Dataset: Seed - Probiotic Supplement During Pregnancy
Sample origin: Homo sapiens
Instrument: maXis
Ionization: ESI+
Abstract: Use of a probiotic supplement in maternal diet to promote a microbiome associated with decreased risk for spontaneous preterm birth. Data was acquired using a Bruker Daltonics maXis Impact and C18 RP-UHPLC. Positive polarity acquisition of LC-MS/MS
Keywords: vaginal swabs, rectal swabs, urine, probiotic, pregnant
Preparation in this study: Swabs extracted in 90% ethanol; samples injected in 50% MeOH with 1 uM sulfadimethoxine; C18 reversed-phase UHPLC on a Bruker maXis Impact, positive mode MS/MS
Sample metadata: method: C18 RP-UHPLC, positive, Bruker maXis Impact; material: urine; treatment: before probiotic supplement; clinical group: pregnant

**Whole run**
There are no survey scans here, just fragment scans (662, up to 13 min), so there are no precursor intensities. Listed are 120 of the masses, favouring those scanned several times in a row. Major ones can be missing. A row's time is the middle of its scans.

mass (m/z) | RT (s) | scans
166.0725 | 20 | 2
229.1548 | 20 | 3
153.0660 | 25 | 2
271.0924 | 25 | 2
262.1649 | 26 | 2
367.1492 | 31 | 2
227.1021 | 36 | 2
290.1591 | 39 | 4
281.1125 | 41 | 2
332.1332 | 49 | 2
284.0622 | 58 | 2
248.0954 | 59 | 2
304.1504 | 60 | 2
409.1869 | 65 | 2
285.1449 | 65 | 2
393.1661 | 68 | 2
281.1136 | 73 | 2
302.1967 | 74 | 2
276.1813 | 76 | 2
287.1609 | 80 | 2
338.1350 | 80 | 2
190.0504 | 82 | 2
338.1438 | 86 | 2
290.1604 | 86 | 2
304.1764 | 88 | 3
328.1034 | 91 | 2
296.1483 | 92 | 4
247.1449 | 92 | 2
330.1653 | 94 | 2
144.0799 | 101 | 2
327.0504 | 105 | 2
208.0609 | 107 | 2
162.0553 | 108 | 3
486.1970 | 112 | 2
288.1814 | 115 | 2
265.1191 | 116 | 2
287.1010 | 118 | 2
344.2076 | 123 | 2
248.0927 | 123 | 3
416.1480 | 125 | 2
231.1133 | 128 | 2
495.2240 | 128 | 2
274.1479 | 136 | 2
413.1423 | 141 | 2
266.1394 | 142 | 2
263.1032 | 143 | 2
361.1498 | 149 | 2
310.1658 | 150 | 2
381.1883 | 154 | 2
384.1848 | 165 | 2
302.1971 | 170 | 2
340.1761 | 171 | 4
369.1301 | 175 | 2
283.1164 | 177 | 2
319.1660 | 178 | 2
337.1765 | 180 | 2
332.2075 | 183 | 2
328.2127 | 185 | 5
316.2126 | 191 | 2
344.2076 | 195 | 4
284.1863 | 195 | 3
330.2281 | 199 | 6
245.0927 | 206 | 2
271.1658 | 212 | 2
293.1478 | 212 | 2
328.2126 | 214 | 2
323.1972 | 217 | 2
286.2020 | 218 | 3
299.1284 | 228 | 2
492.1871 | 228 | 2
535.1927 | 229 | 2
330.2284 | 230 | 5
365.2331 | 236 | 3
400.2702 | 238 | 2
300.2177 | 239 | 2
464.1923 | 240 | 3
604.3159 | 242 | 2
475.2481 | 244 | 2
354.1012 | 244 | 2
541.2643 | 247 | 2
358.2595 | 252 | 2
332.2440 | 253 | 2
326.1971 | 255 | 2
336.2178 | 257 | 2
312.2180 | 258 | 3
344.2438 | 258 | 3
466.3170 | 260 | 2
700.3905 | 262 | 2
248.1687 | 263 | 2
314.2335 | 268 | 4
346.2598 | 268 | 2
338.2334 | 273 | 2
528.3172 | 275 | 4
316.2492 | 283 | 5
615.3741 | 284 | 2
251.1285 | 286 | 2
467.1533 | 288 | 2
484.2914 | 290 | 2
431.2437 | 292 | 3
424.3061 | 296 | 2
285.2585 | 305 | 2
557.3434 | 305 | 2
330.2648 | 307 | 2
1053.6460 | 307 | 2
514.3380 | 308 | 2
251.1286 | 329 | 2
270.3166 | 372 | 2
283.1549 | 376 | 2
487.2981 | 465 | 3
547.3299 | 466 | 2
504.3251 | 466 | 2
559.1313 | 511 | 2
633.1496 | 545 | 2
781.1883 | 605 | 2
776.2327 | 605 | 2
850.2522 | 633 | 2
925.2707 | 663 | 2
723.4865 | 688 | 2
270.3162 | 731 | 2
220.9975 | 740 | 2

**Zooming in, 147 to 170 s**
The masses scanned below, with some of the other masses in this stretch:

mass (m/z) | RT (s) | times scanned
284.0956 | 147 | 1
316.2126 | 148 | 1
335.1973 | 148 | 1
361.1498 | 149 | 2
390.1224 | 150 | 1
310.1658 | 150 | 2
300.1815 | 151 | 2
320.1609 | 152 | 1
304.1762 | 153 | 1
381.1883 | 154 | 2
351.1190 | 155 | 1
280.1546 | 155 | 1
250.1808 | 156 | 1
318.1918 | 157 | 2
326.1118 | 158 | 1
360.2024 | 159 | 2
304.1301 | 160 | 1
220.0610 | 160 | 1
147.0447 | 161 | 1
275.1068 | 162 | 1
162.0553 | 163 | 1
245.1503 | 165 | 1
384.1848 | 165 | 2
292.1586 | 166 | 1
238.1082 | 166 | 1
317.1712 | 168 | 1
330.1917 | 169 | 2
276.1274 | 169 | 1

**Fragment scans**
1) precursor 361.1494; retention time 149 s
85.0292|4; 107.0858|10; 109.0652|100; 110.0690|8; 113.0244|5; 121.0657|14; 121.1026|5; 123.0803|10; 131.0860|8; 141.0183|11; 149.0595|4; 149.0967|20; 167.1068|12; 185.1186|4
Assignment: C16H25O9+; most likely C16H24O9 as [M+H]+. No structure assigned. Estimated probability 0.95.
Peaks:
  m/z 85.0292 C4H5O2+
  m/z 107.0858 C8H11+
  m/z 109.0652 C7H9O+
  m/z 113.0244 C5H5O3+
  m/z 121.0657 C8H9O+
  m/z 123.0803 C8H11O+
  m/z 131.0860 C10H11+
  m/z 141.0183 C6H5O4+
  m/z 149.0595 C9H9O2+
  m/z 149.0967 C10H13O+
  m/z 167.1068 C10H15O2+ (loss of C6H10O7)

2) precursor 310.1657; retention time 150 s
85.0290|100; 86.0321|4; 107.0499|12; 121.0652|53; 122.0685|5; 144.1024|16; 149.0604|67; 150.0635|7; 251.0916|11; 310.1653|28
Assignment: Ion formula C16H24NO5+; adduct and structure open. Estimated probability 0.94.
Peaks:
  m/z 85.0290 C4H5O2+
  m/z 107.0499 C7H7O+
  m/z 121.0652 C8H9O+ (loss of C8H15NO4)
  m/z 144.1024 C7H14NO2+ (loss of C9H10O3)
  m/z 149.0604 C9H9O2+ (loss of C7H15NO3)
  m/z 251.0916 C13H15O5+ (loss of C3H9N)
  m/z 310.1653 precursor

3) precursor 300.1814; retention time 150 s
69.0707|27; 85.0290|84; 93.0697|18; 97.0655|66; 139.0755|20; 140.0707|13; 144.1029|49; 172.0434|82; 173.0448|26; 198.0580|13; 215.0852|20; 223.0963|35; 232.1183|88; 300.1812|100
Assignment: Lipid: CAR 8:2;O (C15H25NO5, [M+H]+). Only the carbons, unsaturation and extra oxygens of the chain are known.
Peaks:
  m/z 69.0707 C5H9+
  m/z 85.0290 C4H5O2+
  m/z 93.0697 C7H9+
  m/z 97.0655 C6H9O+
  m/z 139.0755 C8H11O2+ (loss of C7H15NO3)
  m/z 140.0707 C7H10NO2+ (loss of C8H16O3)
  m/z 144.1029 C7H14NO2+ (loss of C8H12O3)
  m/z 223.0963 C12H15O4+
  m/z 232.1183 C10H18NO5+ (loss of C5H8)
  m/z 300.1812 precursor

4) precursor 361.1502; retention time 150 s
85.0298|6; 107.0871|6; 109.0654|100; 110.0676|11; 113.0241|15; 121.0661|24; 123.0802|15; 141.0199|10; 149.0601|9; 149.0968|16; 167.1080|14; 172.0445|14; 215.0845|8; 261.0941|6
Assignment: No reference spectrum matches. Formula: undetermined. Low-mass fragments fit 149.0968 C10H13O+, 113.0241 C5H5O3+, 109.0654 C7H9O+.

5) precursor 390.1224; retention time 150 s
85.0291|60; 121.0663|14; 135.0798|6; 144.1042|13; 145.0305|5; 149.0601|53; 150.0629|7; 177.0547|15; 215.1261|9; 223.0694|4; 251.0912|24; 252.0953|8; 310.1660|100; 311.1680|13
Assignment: C16H24NO8S+; most likely C16H23NO8S as [M+H]+. No structure assigned. Estimated probability 0.87.
Chance of each structure for C16H23NO8S [M+H]+:
  C[N+](C)(C)CC(CC(=O)[O-])OC(=O)CCc1cccc(OS(=O)(=O)O)c1 (in silico), p=16%
  other, p=84%
Peaks:
  m/z 85.0291 C4H5O2+
  m/z 149.0601 C9H9O2+
  m/z 177.0547 C10H9O3+
  m/z 251.0912 C13H15O5+ (loss of C3H9NO3S)
  m/z 310.1660 C16H24NO5+ (loss of SO3)

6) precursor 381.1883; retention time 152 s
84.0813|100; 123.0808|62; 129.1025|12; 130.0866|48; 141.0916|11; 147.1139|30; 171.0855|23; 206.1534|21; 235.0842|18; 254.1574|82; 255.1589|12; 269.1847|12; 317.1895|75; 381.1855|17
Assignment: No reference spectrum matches. Tentative formulas, best first: C16H33N2O4S2+, score 0.16. Low-mass fragments fit 141.0916 C8H13O2+, 130.0866 C6H12NO2+, 129.1025 C6H13N2O+, 123.0808 C8H11O+, 84.0813 C5H10N+.

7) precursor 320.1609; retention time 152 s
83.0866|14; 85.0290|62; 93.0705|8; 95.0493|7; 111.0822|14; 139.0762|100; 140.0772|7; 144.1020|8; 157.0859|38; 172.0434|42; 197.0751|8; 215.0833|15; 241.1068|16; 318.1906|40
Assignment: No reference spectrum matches. Formula: undetermined. Low-mass fragments fit 139.0762 C8H11O2+, 95.0493 C6H7O+, 93.0705 C7H9+, 85.0290 C4H5O2+.

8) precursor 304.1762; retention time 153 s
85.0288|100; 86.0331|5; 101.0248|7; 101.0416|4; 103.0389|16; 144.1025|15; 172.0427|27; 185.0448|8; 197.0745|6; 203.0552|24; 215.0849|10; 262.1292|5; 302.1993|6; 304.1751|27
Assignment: acylcarnitine; CAR 7:1;O2; C14H25NO6; [M+H]+.
Peaks:
  m/z 85.0288 C4H5O2+
  m/z 103.0389 C4H7O3+
  m/z 144.1025 C7H14NO2+ (loss of C7H12O4)
  m/z 203.0552 C8H11O6+ (loss of C6H15N)
  m/z 262.1292 C11H20NO6+ (loss of C3H6)
  m/z 304.1751 precursor

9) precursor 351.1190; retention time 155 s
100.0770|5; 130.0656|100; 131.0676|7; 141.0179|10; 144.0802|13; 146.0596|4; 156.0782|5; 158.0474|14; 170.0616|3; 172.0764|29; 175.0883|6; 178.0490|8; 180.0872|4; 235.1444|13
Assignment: C16H19N2O7+; most likely C16H18N2O7 as [M+H]+. No structure assigned. Estimated probability 0.92.
Peaks:
  m/z 100.0770 C5H10NO+
  m/z 130.0656 C9H8N+
  m/z 141.0179 C6H5O4+
  m/z 158.0474 C9H6N2O+•
  m/z 172.0764 C11H10NO+ (loss of C5H9NO6)
  m/z 235.1444 C13H19N2O2+ (loss of C3O5)

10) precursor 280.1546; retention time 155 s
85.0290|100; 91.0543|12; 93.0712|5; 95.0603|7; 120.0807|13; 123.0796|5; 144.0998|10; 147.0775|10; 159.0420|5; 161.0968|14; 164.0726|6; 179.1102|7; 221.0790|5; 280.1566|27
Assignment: Ion formula C15H22NO4+; adduct and structure open. A better scan would help confirm this. Estimated probability 0.97.
Peaks:
  m/z 85.0290 C4H5O2+ (loss of C11H17NO2)
  m/z 91.0543 C7H7+ (loss of C8H15NO4)
  m/z 120.0807 C8H10N+ (loss of C7H12O4)
  m/z 161.0968 C11H13O+ (loss of C4H9NO3)
  m/z 280.1566 precursor

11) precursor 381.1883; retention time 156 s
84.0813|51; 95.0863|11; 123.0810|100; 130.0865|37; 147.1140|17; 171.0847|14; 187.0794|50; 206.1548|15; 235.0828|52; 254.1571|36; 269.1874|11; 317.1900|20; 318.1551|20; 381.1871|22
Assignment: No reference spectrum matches. Tentative formulas, best first: C16H33N2O4S2+, score 0.19. Low-mass fragments fit 130.0865 C6H12NO2+, 123.0810 C8H11O+, 95.0863 C7H11+, 84.0813 C5H10N+.

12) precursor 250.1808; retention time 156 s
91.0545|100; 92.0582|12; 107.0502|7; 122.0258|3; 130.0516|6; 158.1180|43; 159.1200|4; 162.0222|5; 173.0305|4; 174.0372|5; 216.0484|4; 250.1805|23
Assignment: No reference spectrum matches. Tentative formulas, best first: C15H24NO2+, score 0.15. Low-mass fragments fit 158.1180 C8H16NO2+, 91.0545 C7H7+.

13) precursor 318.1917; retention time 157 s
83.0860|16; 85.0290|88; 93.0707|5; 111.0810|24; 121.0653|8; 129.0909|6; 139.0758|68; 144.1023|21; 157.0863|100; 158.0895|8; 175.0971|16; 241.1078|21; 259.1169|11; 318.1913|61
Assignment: Fragments are those of a acylcarnitine. Mass fits CAR 8:1;O2, C15H27NO6, as [M+H]+.
Peaks:
  m/z 83.0860 C6H11+
  m/z 85.0290 C4H5O2+
  m/z 93.0707 C7H9+
  m/z 111.0810 C7H11O+
  m/z 121.0653 C8H9O+
  m/z 129.0909 C7H13O2+ (loss of C8H15NO4)
  m/z 139.0758 C8H11O2+ (loss of C7H17NO4)
  m/z 144.1023 C7H14NO2+ (loss of C8H14O4)
  m/z 157.0863 C8H13O3+ (loss of C7H15NO3)
  m/z 175.0971 C8H15O4+ (loss of C7H13NO2)
  m/z 241.1078 C12H17O5+
  m/z 318.1913 precursor

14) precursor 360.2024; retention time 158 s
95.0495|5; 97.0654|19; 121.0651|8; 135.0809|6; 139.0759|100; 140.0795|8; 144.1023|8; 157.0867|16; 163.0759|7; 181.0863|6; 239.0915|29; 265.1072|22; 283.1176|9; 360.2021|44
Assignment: Ion formula C17H30NO7+; adduct and structure open. Estimated probability 0.97. Class: Fatty Acyls.
Peaks:
  m/z 95.0495 C6H7O+
  m/z 97.0654 C6H9O+
  m/z 121.0651 C8H9O+
  m/z 135.0809 C9H11O+
  m/z 139.0759 C8H11O2+
  m/z 144.1023 C7H14NO2+
  m/z 157.0867 C8H13O3+
  m/z 163.0759 C10H11O2+
  m/z 181.0863 C10H13O3+ (loss of C7H17NO4)
  m/z 265.1072 C14H17O5+
  m/z 283.1176 C14H19O6+
  m/z 360.2021 precursor

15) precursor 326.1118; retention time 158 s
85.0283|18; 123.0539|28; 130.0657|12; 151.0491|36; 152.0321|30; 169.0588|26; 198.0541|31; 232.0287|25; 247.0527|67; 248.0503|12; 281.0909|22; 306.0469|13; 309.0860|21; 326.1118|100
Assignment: Ion formula C15H17N3NaO4+; adduct and structure open. Estimated probability 0.97. Class: Carboxylic acids and derivatives. A better scan would help confirm this.
Peaks:
  m/z 85.0283 C4H5O2+
  m/z 123.0539 C4H8N2NaO+
  m/z 130.0657 C9H8N+ (loss of C6H9N2NaO4)
  m/z 151.0491 C5H8N2NaO2+ (loss of C10H9NO2)
  m/z 152.0321 C5H7NNaO3+ (loss of C10H10N2O)
  m/z 169.0588 C5H10N2NaO3+ (loss of C10H7NO)
  m/z 198.0541 C10H9NNaO2+ (loss of C5H8N2O2)
  m/z 281.0909 C14H14N2NaO3+ (loss of CH3NO)
  m/z 309.0860 C15H14N2NaO4+ (loss of NH3)
  m/z 326.1118 precursor

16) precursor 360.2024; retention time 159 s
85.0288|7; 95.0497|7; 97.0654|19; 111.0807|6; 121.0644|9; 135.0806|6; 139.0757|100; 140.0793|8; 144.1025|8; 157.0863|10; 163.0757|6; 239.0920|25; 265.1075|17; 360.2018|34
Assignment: Ion formula C17H30NO7+; adduct and structure open. Estimated probability 0.97.
Peaks:
  m/z 85.0288 C4H5O2+
  m/z 95.0497 C6H7O+
  m/z 97.0654 C6H9O+
  m/z 111.0807 C7H11O+
  m/z 121.0644 C8H9O+
  m/z 135.0806 C9H11O+
  m/z 139.0757 C8H11O2+
  m/z 144.1025 C7H14NO2+
  m/z 157.0863 C8H13O3+
  m/z 163.0757 C10H11O2+
  m/z 265.1075 C14H17O5+
  m/z 360.2018 precursor

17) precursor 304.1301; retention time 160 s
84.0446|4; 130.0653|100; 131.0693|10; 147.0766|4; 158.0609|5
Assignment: C15H18N3O4+; most likely C15H17N3O4 as [M+H]+. No structure assigned. Estimated probability 0.96. Class: Carboxylic acids and derivatives.
Chance of each structure for C15H17N3O4 [M+H]+:
  indol-3-ylacetylglutamine, NC(=O)CCC(NC(=O)Cc1c[nH]c2ccccc12)C(=O)O, p=21%
  NC(=O)C(CCC(=O)O)NC(=O)Cc1c[nH]c2ccccc12 (in silico), p=3%
  other, p=76%
Peaks:
  m/z 84.0446 C4H6NO+
  m/z 130.0653 C9H8N+ (loss of C6H10N2O4)
  m/z 147.0766 C5H11N2O3+ (loss of C10H7NO)
  m/z 158.0609 C10H8NO+ (loss of C5H10N2O3)

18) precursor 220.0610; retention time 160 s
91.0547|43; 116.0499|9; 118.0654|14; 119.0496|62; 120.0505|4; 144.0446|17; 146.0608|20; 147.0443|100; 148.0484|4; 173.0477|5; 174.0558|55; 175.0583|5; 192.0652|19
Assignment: Ion formula C11H10NO4+; adduct and structure open. Estimated probability 1.00.
Peaks:
  m/z 91.0547 C7H7+ (loss of C4H3NO4)
  m/z 116.0499 C8H6N+ (loss of C3H4O4)
  m/z 118.0654 C8H8N+ (loss of C3H2O4)
  m/z 119.0496 C8H7O+ (loss of C3H3NO3)
  m/z 144.0446 C9H6NO+ (loss of C2H4O3)
  m/z 146.0608 C9H8NO+ (loss of C2H2O3)
  m/z 147.0443 C9H7O2+ (loss of C2H3NO2)
  m/z 174.0558 C10H8NO2+ (loss of CH2O2)
  m/z 192.0652 C10H10NO3+ (loss of CO)

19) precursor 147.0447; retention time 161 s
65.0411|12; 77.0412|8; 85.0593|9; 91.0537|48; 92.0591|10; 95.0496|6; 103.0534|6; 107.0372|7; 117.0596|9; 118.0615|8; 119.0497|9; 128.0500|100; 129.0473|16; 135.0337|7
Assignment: Ion formula C9H7O2+; adduct and structure open. Some main peaks are unassigned, so the spectrum may be mixed.

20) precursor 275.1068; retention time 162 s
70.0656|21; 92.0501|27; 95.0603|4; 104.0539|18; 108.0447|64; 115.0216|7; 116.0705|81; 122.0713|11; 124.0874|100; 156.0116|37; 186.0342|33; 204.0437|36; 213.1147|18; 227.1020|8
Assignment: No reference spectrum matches. Formula: undetermined. Low-mass fragments fit 122.0713 C6H8N3+, 116.0705 C5H10NO2+, 108.0447 C6H6NO+, 92.0501 C6H6N+, 70.0656 C4H8N+.

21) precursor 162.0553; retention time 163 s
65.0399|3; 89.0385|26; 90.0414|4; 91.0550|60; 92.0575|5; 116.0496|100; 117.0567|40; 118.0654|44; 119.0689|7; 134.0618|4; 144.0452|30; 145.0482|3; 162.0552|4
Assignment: Indole-3-carboxylic acid, C9H7NO2, [M+H]+, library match (level 2). SMILES O=C(O)c1c[nH]c2ccccc12. (Organoheterocyclic compounds / Indoles and derivatives).
Peaks:
  m/z 89.0385 C7H5+ (loss of C2H3NO2)
  m/z 91.0550 C7H7+ (loss of C2HNO2)
  m/z 116.0496 C8H6N+ (loss of CH2O2)
  m/z 117.0567 C8H7N+•
  m/z 118.0654 C8H8N+ (loss of CO2)
  m/z 144.0452 C9H6NO+ (loss of H2O)
  m/z 162.0552 precursor

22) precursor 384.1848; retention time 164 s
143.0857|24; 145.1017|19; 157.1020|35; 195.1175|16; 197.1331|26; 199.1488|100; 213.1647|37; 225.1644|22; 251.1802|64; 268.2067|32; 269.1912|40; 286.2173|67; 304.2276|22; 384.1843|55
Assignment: C19H30NO5S+; most likely C19H29NO5S as [M+H]+. No structure assigned. Estimated probability 0.87. Class: Steroids and steroid derivatives.
Peaks:
  m/z 143.0857 C11H11+
  m/z 145.1017 C11H13+
  m/z 157.1020 C12H13+
  m/z 195.1175 C15H15+
  m/z 197.1331 C15H17+
  m/z 199.1488 C15H19+ (loss of C4H11NO5S)
  m/z 213.1647 C16H21+ (loss of C3H9NO5S)
  m/z 225.1644 C17H21+
  m/z 286.2173 C19H28NO+ (loss of H2O4S)
  m/z 304.2276 C19H30NO2+ (loss of SO3)
  m/z 384.1843 precursor

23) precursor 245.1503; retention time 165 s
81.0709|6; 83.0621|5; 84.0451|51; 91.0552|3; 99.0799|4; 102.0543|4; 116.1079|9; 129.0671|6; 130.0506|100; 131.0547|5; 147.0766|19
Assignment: Level 2: C11H20N2O4 | [M+H]+ | CCCCCC(=O)NC(CCC(N)=O)C(=O)O.
Peaks:
  m/z 84.0451 C4H6NO+ (loss of C7H15NO3)
  m/z 99.0799 C6H11O+ (piece *C(=O)CCCCC)
  m/z 102.0543 C4H8NO2+ (loss of C7H13NO2)
  m/z 116.1079 C6H14NO+ (piece *NC(=O)CCCCC)
  m/z 129.0671 C5H9N2O2+ (loss of C6H12O2)
  m/z 130.0506 C5H8NO3+ (piece *C(CCC(N)=O)C(=O)O)
  m/z 147.0766 C5H11N2O3+ (piece *NC(CCC(N)=O)C(=O)O)

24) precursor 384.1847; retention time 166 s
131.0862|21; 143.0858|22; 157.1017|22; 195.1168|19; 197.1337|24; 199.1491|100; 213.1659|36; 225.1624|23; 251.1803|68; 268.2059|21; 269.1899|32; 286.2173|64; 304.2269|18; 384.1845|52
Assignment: C19H30NO5S+; most likely C19H29NO5S as [M+H]+. No structure assigned. Estimated probability 0.86. Class: Steroids and steroid derivatives.
Peaks:
  m/z 131.0862 C10H11+
  m/z 143.0858 C11H11+
  m/z 157.1017 C12H13+
  m/z 195.1168 C15H15+
  m/z 197.1337 C15H17+
  m/z 199.1491 C15H19+ (loss of C4H11NO5S)
  m/z 286.2173 C19H28NO+ (loss of H2O4S)
  m/z 304.2269 C19H30NO2+ (loss of SO3)
  m/z 384.1845 precursor

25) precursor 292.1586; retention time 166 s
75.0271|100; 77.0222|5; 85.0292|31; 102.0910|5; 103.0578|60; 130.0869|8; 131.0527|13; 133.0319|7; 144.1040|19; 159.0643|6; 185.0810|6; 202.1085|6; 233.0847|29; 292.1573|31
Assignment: Tentative composition C13H26NO4S+. Estimated probability 0.76.
Peaks:
  m/z 75.0271 C3H7S+
  m/z 85.0292 C4H5O2+
  m/z 102.0910 C5H12NO+ (loss of C8H14O3S)
  m/z 103.0578 C5H11S+ (loss of C8H15NO4)
  m/z 130.0869 C6H12NO2+ (loss of C7H14O2S)
  m/z 131.0527 C6H11OS+ (loss of C7H15NO3)
  m/z 133.0319 C5H9O2S+ (loss of C8H17NO2)
  m/z 185.0810 C9H13O4+
  m/z 202.1085 C9H16NO4+ (loss of C4H10S)
  m/z 233.0847 C10H17O4S+ (loss of C3H9N)
  m/z 292.1573 precursor

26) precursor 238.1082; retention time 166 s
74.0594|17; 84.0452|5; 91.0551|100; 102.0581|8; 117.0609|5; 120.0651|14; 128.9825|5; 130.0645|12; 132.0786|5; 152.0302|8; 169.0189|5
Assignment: C12H16NO4+; most likely C12H15NO4 as [M+H]+. No structure assigned. Estimated probability 0.92. Class: Carboxylic acids and derivatives.
Peaks:
  m/z 74.0594 C3H8NO+ (loss of C9H8O3)
  m/z 84.0452 C4H6NO+ (loss of C8H10O3)
  m/z 91.0551 C7H7+ (loss of C5H9NO4)
  m/z 120.0651 C4H10NO3+ (loss of C8H6O)

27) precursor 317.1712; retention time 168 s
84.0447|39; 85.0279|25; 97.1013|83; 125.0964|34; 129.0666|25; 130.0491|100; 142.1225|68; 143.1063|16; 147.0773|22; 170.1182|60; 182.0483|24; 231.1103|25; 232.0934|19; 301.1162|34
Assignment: C14H25N2O6+; most likely C14H24N2O6 as [M+H]+. No structure assigned. Estimated probability 0.96. Class: Carboxylic acids and derivatives.
Peaks:
  m/z 84.0447 C4H6NO+
  m/z 85.0279 C4H5O2+
  m/z 97.1013 C7H13+
  m/z 125.0964 C8H13O+ (loss of C6H12N2O5)
  m/z 129.0666 C5H9N2O2+ (loss of C9H16O4)
  m/z 142.1225 C8H16NO+ (loss of C6H9NO5)
  m/z 143.1063 C8H15O2+ (loss of C6H10N2O4)
  m/z 147.0773 C5H11N2O3+ (loss of C9H14O3)
  m/z 170.1182 C9H16NO2+ (loss of C5H9NO4)

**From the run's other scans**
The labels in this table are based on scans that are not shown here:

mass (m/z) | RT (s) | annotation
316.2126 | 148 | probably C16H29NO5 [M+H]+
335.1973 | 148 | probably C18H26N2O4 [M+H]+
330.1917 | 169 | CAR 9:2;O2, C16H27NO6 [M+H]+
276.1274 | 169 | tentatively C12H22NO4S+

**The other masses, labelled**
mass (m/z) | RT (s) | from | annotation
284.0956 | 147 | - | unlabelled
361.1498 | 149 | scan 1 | probably C16H24O9 [M+H]+
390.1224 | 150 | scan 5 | probably C16H23NO8S [M+H]+
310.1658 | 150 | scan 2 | C16H24NO5+
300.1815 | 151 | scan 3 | CAR 8:2;O, C15H25NO5 [M+H]+
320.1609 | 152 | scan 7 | unlabelled
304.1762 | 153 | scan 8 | CAR 7:1;O2, C14H25NO6 [M+H]+
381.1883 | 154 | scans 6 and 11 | unlabelled
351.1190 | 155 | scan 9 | probably C16H18N2O7 [M+H]+
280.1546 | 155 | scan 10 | probably C15H22NO4+
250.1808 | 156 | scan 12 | unlabelled
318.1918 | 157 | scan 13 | CAR 8:1;O2, C15H27NO6 [M+H]+
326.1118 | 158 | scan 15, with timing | probably [M+Na]+ of the molecule that gives 304.1301 (C15H17N3O4)
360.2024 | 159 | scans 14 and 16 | C17H30NO7+
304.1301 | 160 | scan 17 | probably C15H17N3O4 [M+H]+
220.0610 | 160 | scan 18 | C11H10NO4+
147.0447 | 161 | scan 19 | probably C9H7O2+ (the spectrum may be mixed)
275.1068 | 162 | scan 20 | unlabelled
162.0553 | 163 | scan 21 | putatively Indole-3-carboxylic acid, C9H7NO2 [M+H]+
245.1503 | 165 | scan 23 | putatively CCCCCC(=O)NC(CCC(N)=O)C(=O)O, C11H20N2O4 [M+H]+
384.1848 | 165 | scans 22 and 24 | probably C19H29NO5S [M+H]+
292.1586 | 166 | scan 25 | tentatively C13H26NO4S+
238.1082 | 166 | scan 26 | probably C12H15NO4 [M+H]+
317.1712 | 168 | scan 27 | probably C14H24N2O6 [M+H]+

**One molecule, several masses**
- At 160 s, 2 masses probably come from one molecule, C15H17N3O4: 304.1301 [M+H]+ and 326.1118 [M+Na]+.